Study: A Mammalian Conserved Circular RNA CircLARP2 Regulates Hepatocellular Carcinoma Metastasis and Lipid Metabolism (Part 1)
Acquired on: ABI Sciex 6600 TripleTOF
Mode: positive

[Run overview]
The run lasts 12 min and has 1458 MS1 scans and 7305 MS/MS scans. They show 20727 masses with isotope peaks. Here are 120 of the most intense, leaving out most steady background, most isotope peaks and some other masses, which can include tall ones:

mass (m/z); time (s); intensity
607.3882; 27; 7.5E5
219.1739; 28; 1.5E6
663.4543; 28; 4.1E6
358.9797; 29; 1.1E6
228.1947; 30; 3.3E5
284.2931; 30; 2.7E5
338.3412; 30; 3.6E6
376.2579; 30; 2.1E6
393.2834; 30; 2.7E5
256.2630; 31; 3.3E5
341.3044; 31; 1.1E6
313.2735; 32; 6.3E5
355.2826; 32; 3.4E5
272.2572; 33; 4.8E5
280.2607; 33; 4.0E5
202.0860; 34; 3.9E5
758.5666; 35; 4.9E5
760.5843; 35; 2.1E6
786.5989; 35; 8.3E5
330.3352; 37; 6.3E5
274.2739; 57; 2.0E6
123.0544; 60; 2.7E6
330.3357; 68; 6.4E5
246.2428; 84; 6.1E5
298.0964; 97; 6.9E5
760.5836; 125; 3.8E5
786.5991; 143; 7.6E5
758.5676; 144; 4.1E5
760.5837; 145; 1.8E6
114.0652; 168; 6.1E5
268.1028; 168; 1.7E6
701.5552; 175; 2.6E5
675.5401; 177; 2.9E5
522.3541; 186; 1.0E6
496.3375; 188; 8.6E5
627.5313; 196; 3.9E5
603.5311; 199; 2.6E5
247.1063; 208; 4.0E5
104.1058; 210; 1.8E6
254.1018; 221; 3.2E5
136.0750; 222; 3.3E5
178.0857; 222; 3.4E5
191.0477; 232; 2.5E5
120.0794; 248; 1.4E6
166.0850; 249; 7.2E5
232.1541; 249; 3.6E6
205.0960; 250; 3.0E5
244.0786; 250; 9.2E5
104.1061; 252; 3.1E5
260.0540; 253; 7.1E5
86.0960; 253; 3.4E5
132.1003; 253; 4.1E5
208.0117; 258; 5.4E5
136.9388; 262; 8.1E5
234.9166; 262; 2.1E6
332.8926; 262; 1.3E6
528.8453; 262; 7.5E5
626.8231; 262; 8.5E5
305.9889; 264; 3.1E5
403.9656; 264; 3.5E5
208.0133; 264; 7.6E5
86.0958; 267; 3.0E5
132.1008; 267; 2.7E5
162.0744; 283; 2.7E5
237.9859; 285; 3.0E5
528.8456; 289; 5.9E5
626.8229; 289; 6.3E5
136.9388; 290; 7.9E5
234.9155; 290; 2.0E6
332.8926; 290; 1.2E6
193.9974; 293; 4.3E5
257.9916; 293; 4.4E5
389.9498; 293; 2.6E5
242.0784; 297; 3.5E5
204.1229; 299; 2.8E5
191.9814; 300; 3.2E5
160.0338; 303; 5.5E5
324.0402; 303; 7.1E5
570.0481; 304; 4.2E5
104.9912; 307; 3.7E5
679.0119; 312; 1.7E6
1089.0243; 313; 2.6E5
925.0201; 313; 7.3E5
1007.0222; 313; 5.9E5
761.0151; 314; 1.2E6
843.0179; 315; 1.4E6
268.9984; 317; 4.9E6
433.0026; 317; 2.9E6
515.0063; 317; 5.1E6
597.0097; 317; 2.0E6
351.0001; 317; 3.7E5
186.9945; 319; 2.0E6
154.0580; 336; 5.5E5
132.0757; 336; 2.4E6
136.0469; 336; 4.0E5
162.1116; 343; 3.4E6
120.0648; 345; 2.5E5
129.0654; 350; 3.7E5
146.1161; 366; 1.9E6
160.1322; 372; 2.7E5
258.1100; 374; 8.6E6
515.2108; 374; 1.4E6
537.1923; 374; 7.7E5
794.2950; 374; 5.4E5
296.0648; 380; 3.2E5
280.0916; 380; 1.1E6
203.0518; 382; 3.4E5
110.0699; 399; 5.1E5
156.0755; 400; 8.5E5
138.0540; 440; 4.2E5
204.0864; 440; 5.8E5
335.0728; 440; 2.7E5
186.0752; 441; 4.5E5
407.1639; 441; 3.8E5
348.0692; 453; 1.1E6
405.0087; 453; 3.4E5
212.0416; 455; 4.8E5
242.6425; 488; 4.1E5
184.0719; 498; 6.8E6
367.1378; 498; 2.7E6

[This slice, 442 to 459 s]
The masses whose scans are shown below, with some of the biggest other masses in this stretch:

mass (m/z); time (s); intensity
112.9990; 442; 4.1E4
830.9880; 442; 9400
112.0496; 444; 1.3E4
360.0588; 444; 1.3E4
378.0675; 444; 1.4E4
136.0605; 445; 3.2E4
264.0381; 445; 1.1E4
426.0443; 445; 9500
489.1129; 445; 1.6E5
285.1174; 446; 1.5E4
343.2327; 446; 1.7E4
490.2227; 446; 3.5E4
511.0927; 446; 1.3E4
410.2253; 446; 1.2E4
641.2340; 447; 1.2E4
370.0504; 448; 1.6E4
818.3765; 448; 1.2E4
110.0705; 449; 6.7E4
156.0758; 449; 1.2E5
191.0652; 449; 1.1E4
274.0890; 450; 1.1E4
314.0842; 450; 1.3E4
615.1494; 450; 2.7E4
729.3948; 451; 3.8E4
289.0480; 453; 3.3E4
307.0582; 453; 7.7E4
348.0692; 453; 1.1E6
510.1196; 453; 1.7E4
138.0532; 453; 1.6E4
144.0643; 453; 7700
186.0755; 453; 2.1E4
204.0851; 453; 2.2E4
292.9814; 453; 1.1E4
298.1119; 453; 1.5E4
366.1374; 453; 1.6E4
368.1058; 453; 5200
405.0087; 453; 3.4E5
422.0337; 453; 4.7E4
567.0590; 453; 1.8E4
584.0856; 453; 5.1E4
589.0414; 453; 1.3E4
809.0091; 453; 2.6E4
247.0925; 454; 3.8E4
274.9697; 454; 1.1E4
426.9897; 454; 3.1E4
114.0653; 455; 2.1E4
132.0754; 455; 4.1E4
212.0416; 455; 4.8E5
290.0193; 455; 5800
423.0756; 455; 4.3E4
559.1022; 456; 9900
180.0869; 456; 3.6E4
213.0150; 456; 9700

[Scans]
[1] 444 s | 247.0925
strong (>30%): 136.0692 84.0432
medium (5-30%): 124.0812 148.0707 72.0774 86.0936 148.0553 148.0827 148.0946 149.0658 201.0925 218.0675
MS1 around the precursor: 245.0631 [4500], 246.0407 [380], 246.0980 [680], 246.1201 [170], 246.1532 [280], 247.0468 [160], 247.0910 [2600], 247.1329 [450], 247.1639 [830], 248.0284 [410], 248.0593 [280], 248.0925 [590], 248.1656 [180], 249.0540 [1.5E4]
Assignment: The ion is C10H11N6O2+. This scan alone may not settle the call.

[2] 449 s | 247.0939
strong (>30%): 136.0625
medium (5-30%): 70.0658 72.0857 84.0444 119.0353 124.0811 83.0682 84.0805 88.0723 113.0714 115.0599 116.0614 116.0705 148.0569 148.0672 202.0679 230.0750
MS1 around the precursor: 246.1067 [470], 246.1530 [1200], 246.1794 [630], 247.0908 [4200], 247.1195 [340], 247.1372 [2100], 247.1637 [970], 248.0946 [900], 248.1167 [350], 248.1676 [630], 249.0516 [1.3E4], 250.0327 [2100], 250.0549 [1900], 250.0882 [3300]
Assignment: The ion is C10H11N6O2+. This scan alone may not settle the call.
Ranked candidates for C10H10N6O2 [M+H]+: Nc1ncnc2c1ncn2C1CCC(=O)NC1=O (in silico) 8%; O=C1CCC(C(=O)Nc2ncnc3nc[nH]c23)N1 (in silico) 4%; not listed 88%

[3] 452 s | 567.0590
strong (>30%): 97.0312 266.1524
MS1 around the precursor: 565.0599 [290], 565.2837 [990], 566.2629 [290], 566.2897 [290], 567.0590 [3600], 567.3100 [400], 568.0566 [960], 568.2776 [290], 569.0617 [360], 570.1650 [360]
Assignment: Ion formula probably C15H25N2O17P2+. This scan alone may not settle the call.

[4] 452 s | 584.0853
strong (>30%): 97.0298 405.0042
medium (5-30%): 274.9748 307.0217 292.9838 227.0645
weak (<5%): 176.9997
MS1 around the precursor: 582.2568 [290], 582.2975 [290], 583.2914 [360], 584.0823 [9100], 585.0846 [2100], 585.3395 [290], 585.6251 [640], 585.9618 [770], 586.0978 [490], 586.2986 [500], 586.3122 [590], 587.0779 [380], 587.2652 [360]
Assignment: Level 2: Uridine diphosphate glucose | C15H24N2O17P2 | [M+NH4]+ | P(=O)(O)(OC1OC(CO)C(O)C(O)C1O)OP(=O)(O)OCC1OC(n2ccc(=O)[nH]c2=O)C(O)C1O No standard was run, so an isomer is possible. Belongs to Nucleosides, nucleotides, and analogues / Pyrimidine nucleotides.

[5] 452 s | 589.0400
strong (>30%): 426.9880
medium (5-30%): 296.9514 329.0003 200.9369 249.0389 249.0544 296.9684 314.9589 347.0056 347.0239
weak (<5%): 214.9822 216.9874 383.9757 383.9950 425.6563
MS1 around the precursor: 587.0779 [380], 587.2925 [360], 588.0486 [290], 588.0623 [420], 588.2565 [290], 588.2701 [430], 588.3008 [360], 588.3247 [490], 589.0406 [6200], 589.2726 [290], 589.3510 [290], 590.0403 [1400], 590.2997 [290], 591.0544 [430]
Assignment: Appears at about the same time as scan 4, and together they fit one molecule, C15H24N2O17P2, as [M+NH4]+ there and [M+Na]+ here. [M+Na]+ of C15H24N2O17P2. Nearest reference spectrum Uridine diphosphate glucose, O=c1ccn(C2OC(COP(=O)(O)OP(=O)(O)OC3OC(CO)C(O)C(O)C3O)C(O)C2O)c(=O)[nH]1; the fit is partial, so an isomer is as likely. Compound class: Nucleosides, nucleotides, and analogues / Pyrimidine nucleotides.

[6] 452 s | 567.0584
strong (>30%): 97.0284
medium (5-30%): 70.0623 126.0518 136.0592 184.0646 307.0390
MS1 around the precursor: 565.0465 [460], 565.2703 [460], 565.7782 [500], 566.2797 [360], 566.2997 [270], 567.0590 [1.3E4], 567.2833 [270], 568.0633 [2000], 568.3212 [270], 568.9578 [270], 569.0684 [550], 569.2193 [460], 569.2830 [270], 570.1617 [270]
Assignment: Fragment formulas: 136.0592 C4H10NO4+, 97.0284 C5H5O2+. Ion formula probably C15H25N2O17P2+. Likely class: Pyrimidine nucleotides.
Ranked candidates for C15H24N2O17P2 [M+H]+: Uridine diphosphate glucose, O=c1nc(O)ccn1C1OC(COP(=O)(O)OP(=O)(O)OC2OC(CO)C(O)C(O)C2O)C(O)C1O 49%; O=c1ccn(C2OC(COP(=O)(O)OP(=O)(O)OC3OC(C(O)CO)C(O)C3O)C(O)C2O)c(=O)[nH]1 4%; not listed 47%

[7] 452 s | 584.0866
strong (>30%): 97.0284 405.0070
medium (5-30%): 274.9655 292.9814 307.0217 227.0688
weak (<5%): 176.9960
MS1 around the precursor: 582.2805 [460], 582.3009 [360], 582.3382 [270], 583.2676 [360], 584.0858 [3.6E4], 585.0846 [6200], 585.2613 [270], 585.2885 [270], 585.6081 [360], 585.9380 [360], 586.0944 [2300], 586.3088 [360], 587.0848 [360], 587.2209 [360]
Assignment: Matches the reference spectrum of Uridine diphosphate glucose. Formula C15H24N2O17P2, ion [M+NH4]+, structure c1(=O)[nH]c(=O)ccn1C1OC(COP(=O)(O)OP(=O)(O)OC2OC(CO)C(O)C(O)C2O)C(O)C1O. Isomers are not excluded. Class: Nucleosides, nucleotides, and analogues > Pyrimidine nucleotides.

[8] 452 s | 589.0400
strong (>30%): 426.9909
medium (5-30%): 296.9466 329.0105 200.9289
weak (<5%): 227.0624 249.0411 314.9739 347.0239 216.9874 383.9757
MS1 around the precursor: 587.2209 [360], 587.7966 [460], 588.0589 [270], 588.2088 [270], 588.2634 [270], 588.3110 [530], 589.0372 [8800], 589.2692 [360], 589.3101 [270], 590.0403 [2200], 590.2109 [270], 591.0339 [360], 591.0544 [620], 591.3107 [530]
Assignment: Elutes with scan 4, and the two masses fit one molecule, C15H24N2O17P2, as [M+NH4]+ there and [M+Na]+ here. C15H24N2O17P2, [M+Na]+: Uridine diphosphate glucose or an isomer (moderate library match). O=c1ccn(C2OC(COP(=O)(O)OP(=O)(O)OC3OC(CO)C(O)C(O)C3O)C(O)C2O)c(=O)[nH]1. Belongs to Nucleosides, nucleotides, and analogues / Pyrimidine nucleotides.

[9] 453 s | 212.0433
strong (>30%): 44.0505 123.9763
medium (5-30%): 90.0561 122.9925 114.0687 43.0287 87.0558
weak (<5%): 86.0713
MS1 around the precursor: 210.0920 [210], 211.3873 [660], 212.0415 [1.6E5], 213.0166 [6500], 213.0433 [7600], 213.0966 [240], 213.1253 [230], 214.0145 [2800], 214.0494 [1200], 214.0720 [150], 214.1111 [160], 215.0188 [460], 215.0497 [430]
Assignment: Assigned product ions: 90.0561 C3H8NO2+, 87.0558 C3H7N2O+, 44.0505 C2H6N+. Neutral formula C4H10N3O5P ([M+H]+); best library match Phosphocreatine, SMILES CN(CC(=O)O)C(=N)NP(=O)(O)O. Belongs to Carboxylic acids and derivatives.

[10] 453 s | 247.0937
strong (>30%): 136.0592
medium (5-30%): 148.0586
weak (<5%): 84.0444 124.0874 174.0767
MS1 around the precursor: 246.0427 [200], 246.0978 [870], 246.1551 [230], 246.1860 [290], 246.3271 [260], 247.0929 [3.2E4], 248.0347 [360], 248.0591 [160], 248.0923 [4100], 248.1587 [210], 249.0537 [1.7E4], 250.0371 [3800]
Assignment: The ion is C10H11N6O2+. This scan alone may not settle the call. Much of the strong signal is not assigned to this ion.

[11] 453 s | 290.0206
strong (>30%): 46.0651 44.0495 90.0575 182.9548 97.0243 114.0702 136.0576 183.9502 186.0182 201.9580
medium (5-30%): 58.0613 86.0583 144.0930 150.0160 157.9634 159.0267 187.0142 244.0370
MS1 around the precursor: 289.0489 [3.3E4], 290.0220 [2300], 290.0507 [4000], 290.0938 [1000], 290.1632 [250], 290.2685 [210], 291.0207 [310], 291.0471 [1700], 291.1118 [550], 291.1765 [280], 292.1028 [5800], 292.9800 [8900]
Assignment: Low-mass fragments fit 46.0651 C2H8N+, 44.0495 C2H6N+. The spectrum may be mixed.

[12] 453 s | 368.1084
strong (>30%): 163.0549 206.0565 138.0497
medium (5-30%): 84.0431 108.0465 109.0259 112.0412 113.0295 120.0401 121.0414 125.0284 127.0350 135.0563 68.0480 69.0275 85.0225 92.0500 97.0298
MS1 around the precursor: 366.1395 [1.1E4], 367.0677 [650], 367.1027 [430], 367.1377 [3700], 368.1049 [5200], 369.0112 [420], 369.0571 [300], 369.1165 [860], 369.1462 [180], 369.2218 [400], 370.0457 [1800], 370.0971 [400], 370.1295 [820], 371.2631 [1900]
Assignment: Mass differences fit C6H10O5 to 206.0565. Low-mass fragments fit 92.0500 C6H6N+.

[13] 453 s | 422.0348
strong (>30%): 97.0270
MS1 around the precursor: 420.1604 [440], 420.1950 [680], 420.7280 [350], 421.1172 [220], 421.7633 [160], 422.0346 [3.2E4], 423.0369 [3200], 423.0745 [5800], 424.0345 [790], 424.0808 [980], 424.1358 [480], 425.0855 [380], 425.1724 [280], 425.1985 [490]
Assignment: Likely Uridine 5'-diphosphate, O=c1ccn(C2OC(COP(=O)(O)OP(=O)(O)O)C(O)C2O)c(=O)[nH]1 (C9H14N2O12P2, [M+NH4]+). Likely class: Pyrimidine nucleotides.
Ranked candidates for C9H14N2O12P2 [M+NH4]+: Uridine 5'-diphosphate, O=c1ccn(C2OC(COP(=O)(O)OP(=O)(O)O)C(O)C2O)c(=O)[nH]1 88%; not listed 12%

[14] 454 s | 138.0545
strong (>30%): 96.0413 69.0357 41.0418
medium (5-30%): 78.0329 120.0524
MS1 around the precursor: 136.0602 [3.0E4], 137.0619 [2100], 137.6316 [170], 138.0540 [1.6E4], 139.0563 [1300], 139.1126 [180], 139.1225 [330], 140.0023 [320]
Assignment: The ion is C7H8NO2+. Much of the strong signal is not assigned to this ion.

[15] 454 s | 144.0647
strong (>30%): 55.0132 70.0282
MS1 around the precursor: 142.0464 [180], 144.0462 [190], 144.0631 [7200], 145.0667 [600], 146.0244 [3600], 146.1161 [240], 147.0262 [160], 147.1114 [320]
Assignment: Ion formula probably C6H10NO3+. This scan alone may not settle the call.

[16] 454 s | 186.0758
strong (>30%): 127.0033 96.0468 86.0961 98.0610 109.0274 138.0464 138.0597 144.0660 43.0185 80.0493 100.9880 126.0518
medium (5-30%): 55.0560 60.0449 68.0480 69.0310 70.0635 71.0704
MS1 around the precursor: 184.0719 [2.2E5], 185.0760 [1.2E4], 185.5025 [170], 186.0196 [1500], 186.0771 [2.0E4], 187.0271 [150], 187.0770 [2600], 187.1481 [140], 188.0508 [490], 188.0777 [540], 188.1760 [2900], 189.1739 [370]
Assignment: Assigned ions: 127.0033 C5H3O4+, 109.0274 C6H5O2+, 98.0610 C5H8NO+, 86.0961 C5H12N+. The ion is C8H12NO4+.

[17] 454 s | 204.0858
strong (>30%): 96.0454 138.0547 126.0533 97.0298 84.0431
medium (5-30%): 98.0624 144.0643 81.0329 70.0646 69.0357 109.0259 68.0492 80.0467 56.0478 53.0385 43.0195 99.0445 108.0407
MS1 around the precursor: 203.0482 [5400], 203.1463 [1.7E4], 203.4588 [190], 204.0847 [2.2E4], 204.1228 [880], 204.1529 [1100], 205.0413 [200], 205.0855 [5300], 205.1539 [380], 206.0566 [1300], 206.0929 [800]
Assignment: The ion is C8H14NO5+. Likely class: Organooxygen compounds. This scan alone may not settle the call.

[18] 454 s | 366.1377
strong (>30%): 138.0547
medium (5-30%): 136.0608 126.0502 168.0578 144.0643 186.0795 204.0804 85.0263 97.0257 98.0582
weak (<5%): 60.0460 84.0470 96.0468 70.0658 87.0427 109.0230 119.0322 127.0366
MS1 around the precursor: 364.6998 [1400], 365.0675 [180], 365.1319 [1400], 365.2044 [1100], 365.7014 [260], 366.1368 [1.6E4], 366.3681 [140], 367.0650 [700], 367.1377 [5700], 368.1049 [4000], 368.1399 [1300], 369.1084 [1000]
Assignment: Assigned ions: 144.0643 C6H10NO3+, 138.0547 C7H8NO2+, 136.0608 C4H10NO4+. The ion is C14H24NO10+. Likely class: Organooxygen compounds. May be an in-source fragment.

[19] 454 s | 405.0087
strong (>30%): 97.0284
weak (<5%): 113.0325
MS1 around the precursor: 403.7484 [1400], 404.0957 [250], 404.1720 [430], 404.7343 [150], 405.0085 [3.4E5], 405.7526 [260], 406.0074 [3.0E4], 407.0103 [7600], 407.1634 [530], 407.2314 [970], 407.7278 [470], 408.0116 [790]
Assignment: Comes out with scan 13, and together they fit one molecule, C9H14N2O12P2, as [M+NH4]+ there and [M+H]+ here. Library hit: Uridine 5'-diphosphate; C9H14N2O12P2; [M+H]+; O=c1ccn(C2OC(COP(=O)(O)OP(=O)(O)O)C(O)C2O)c(=O)[nH]1. Class: Nucleosides, nucleotides, and analogues / Pyrimidine nucleotides.

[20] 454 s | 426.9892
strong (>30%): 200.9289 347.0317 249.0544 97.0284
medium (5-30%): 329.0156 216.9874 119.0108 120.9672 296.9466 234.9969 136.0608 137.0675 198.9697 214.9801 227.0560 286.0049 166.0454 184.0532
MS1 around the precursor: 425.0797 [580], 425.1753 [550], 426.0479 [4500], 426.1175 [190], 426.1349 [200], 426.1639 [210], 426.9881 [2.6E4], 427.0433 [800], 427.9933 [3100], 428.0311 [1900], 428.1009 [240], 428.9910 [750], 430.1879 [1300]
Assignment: Appears at about the same time as scan 13, and together they fit one molecule, C9H14N2O12P2, as [M+NH4]+ there and [M+Na]+ here. Losses: H3O4P (phosphoric acid) to 329.0156. Formula C9H14N2O12P2, ion [M+Na]+. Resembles Uridine 5'-diphosphate (O=c1ccn(C2OC(COP(=O)(O)OP(=O)(O)O)C(O)C2O)c(=O)[nH]1) but not peak for peak; possibly an isomer. Belongs to Pyrimidine nucleotides.

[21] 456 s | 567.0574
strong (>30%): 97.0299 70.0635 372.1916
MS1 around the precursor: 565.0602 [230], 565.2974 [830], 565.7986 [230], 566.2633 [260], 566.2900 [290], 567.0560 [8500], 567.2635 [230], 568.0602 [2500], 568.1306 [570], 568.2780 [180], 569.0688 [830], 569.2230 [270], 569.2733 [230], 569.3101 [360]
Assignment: The ion is C15H25N2O17P2+. Likely class: Pyrimidine nucleotides. This scan alone may not settle the call.
Ranked candidates for C15H24N2O17P2 [M+H]+: Uridine diphosphate glucose, O=c1nc(O)ccn1C1OC(COP(=O)(O)OP(=O)(O)OC2OC(CO)C(O)C(O)C2O)C(O)C1O 43%; O=c1ccn(C2OC(COP(=O)(O)OP(=O)(O)OC3OC(C(O)CO)C(O)C3O)C(O)C2O)c(=O)[nH]1 7%; O=c1ccn(C2OC(COP(=O)(O)OP(=O)(O)OCC3(O)OC(CO)C(O)C3O)C(O)C2O)c(=O)[nH]1 3%; not listed 47%

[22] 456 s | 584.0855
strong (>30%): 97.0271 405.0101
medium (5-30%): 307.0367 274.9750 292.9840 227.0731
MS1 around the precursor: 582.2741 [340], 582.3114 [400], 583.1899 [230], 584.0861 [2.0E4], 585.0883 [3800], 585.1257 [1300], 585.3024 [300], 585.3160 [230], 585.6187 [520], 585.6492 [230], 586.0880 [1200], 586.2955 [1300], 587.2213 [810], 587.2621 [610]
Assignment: Putatively Uridine diphosphate glucose (C15H24N2O17P2, [M+NH4]+): O=c1ccn(C2OC(COP(=O)(O)OP(=O)(O)OC3OC(CO)C(O)C(O)C3O)C(O)C2O)c(=O)[nH]1 A positional isomer or stereoisomer could give the same spectrum. Belongs to Pyrimidine nucleotides.

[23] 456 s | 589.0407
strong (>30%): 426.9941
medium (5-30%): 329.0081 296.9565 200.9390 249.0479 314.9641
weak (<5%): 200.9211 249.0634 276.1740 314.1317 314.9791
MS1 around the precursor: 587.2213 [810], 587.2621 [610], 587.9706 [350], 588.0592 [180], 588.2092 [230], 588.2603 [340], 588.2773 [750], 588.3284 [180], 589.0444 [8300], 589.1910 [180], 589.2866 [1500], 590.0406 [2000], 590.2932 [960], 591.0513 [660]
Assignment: Comes out with scan 4, and the two masses fit one molecule, C15H24N2O17P2, as [M+NH4]+ there and [M+Na]+ here. Formula C15H24N2O17P2, ion [M+Na]+. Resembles Uridine diphosphate glucose (O=c1ccn(C2OC(COP(=O)(O)OP(=O)(O)OC3OC(CO)C(O)C(O)C3O)C(O)C2O)c(=O)[nH]1) but not peak for peak; possibly an isomer. Belongs to Nucleosides, nucleotides, and analogues / Pyrimidine nucleotides.

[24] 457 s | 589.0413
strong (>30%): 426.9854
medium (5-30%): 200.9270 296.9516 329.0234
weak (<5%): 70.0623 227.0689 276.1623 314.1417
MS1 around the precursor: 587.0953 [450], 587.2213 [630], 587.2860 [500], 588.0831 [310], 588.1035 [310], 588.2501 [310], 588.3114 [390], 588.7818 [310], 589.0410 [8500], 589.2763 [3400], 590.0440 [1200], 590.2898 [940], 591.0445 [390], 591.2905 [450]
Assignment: Appears at about the same time as scan 4, and together they fit one molecule, C15H24N2O17P2, as [M+NH4]+ there and [M+Na]+ here. That would make the ion C15H24N2NaO17P2+.

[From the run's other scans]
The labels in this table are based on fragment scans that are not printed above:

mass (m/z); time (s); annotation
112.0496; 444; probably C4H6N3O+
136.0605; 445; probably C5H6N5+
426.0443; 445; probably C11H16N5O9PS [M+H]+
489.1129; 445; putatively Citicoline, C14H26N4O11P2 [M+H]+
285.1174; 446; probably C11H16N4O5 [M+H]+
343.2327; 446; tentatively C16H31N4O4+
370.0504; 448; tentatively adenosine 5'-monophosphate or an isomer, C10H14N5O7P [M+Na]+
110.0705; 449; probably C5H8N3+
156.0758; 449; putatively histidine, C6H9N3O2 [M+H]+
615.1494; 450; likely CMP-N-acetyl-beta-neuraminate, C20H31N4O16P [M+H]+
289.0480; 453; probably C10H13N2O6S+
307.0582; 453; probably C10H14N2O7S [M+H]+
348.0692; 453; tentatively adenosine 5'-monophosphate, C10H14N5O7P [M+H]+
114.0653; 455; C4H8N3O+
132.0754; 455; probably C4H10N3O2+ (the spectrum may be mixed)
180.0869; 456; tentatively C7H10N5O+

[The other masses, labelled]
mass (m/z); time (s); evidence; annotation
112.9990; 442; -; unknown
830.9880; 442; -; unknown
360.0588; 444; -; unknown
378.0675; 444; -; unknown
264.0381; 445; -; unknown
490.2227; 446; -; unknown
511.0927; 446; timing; probably [M+Na]+ of the molecule that gives 489.1129 (putatively Citicoline)
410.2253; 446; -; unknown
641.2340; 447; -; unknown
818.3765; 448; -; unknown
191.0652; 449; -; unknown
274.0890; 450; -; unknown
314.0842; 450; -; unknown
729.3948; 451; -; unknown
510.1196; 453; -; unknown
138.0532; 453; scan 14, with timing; C7H8NO2+, probably an in-source fragment of the molecule that gives 366.1374 (C14H24NO10+)
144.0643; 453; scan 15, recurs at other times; tentatively C6H10NO3+ (perhaps background, or a peak's tail)
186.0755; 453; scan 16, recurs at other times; probably C8H12NO4+ (perhaps background, or a peak's tail)
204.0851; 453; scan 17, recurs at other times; probably C8H14NO5+ (perhaps background, or a peak's tail)
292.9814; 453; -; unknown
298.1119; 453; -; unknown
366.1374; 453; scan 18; C14H24NO10+
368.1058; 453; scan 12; unknown
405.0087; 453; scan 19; putatively Uridine 5'-diphosphate, C9H14N2O12P2 [M+H]+
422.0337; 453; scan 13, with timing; probably [M+NH4]+ of the molecule that gives 405.0087 (putatively Uridine 5'-diphosphate)
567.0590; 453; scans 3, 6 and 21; tentatively C15H25N2O17P2+
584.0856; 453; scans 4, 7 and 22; putatively Uridine diphosphate glucose or an isomer, C15H24N2O17P2 [M+NH4]+
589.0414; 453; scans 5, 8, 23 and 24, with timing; probably [M+Na]+ of the molecule that gives 584.0856 (putatively Uridine diphosphate glucose or an isomer)
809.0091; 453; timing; probably [2M+H]+ of the molecule that gives 405.0087 (putatively Uridine 5'-diphosphate)
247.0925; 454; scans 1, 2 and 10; probably C10H11N6O2+
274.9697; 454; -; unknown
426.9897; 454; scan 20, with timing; probably [M+Na]+ of the molecule that gives 405.0087 (putatively Uridine 5'-diphosphate)
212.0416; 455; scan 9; putatively Phosphocreatine, C4H10N3O5P [M+H]+
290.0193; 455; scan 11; unknown
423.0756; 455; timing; probably [2M+H]+ of the molecule that gives 212.0416 (putatively Phosphocreatine)
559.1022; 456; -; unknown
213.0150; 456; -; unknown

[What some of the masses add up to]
- At 445 s, 2 masses probably come from one molecule, putatively Citicoline (C14H26N4O11P2): 489.1129 [M+H]+ and 511.0927 [M+Na]+.
- At 453 s, 4 masses probably come from one molecule, putatively Uridine 5'-diphosphate (C9H14N2O12P2): 405.0087 [M+H]+, 426.9897 [M+Na]+, 422.0337 [M+NH4]+ and 809.0091 [2M+H]+.
- At 453 s, 2 masses probably come from one molecule, putatively Uridine diphosphate glucose or an isomer (C15H24N2O17P2): 584.0856 [M+NH4]+ and 589.0414 [M+Na]+.
- At 455 s, 2 masses probably come from one molecule, putatively Phosphocreatine (C4H10N3O5P): 212.0416 [M+H]+ and 423.0756 [2M+H]+.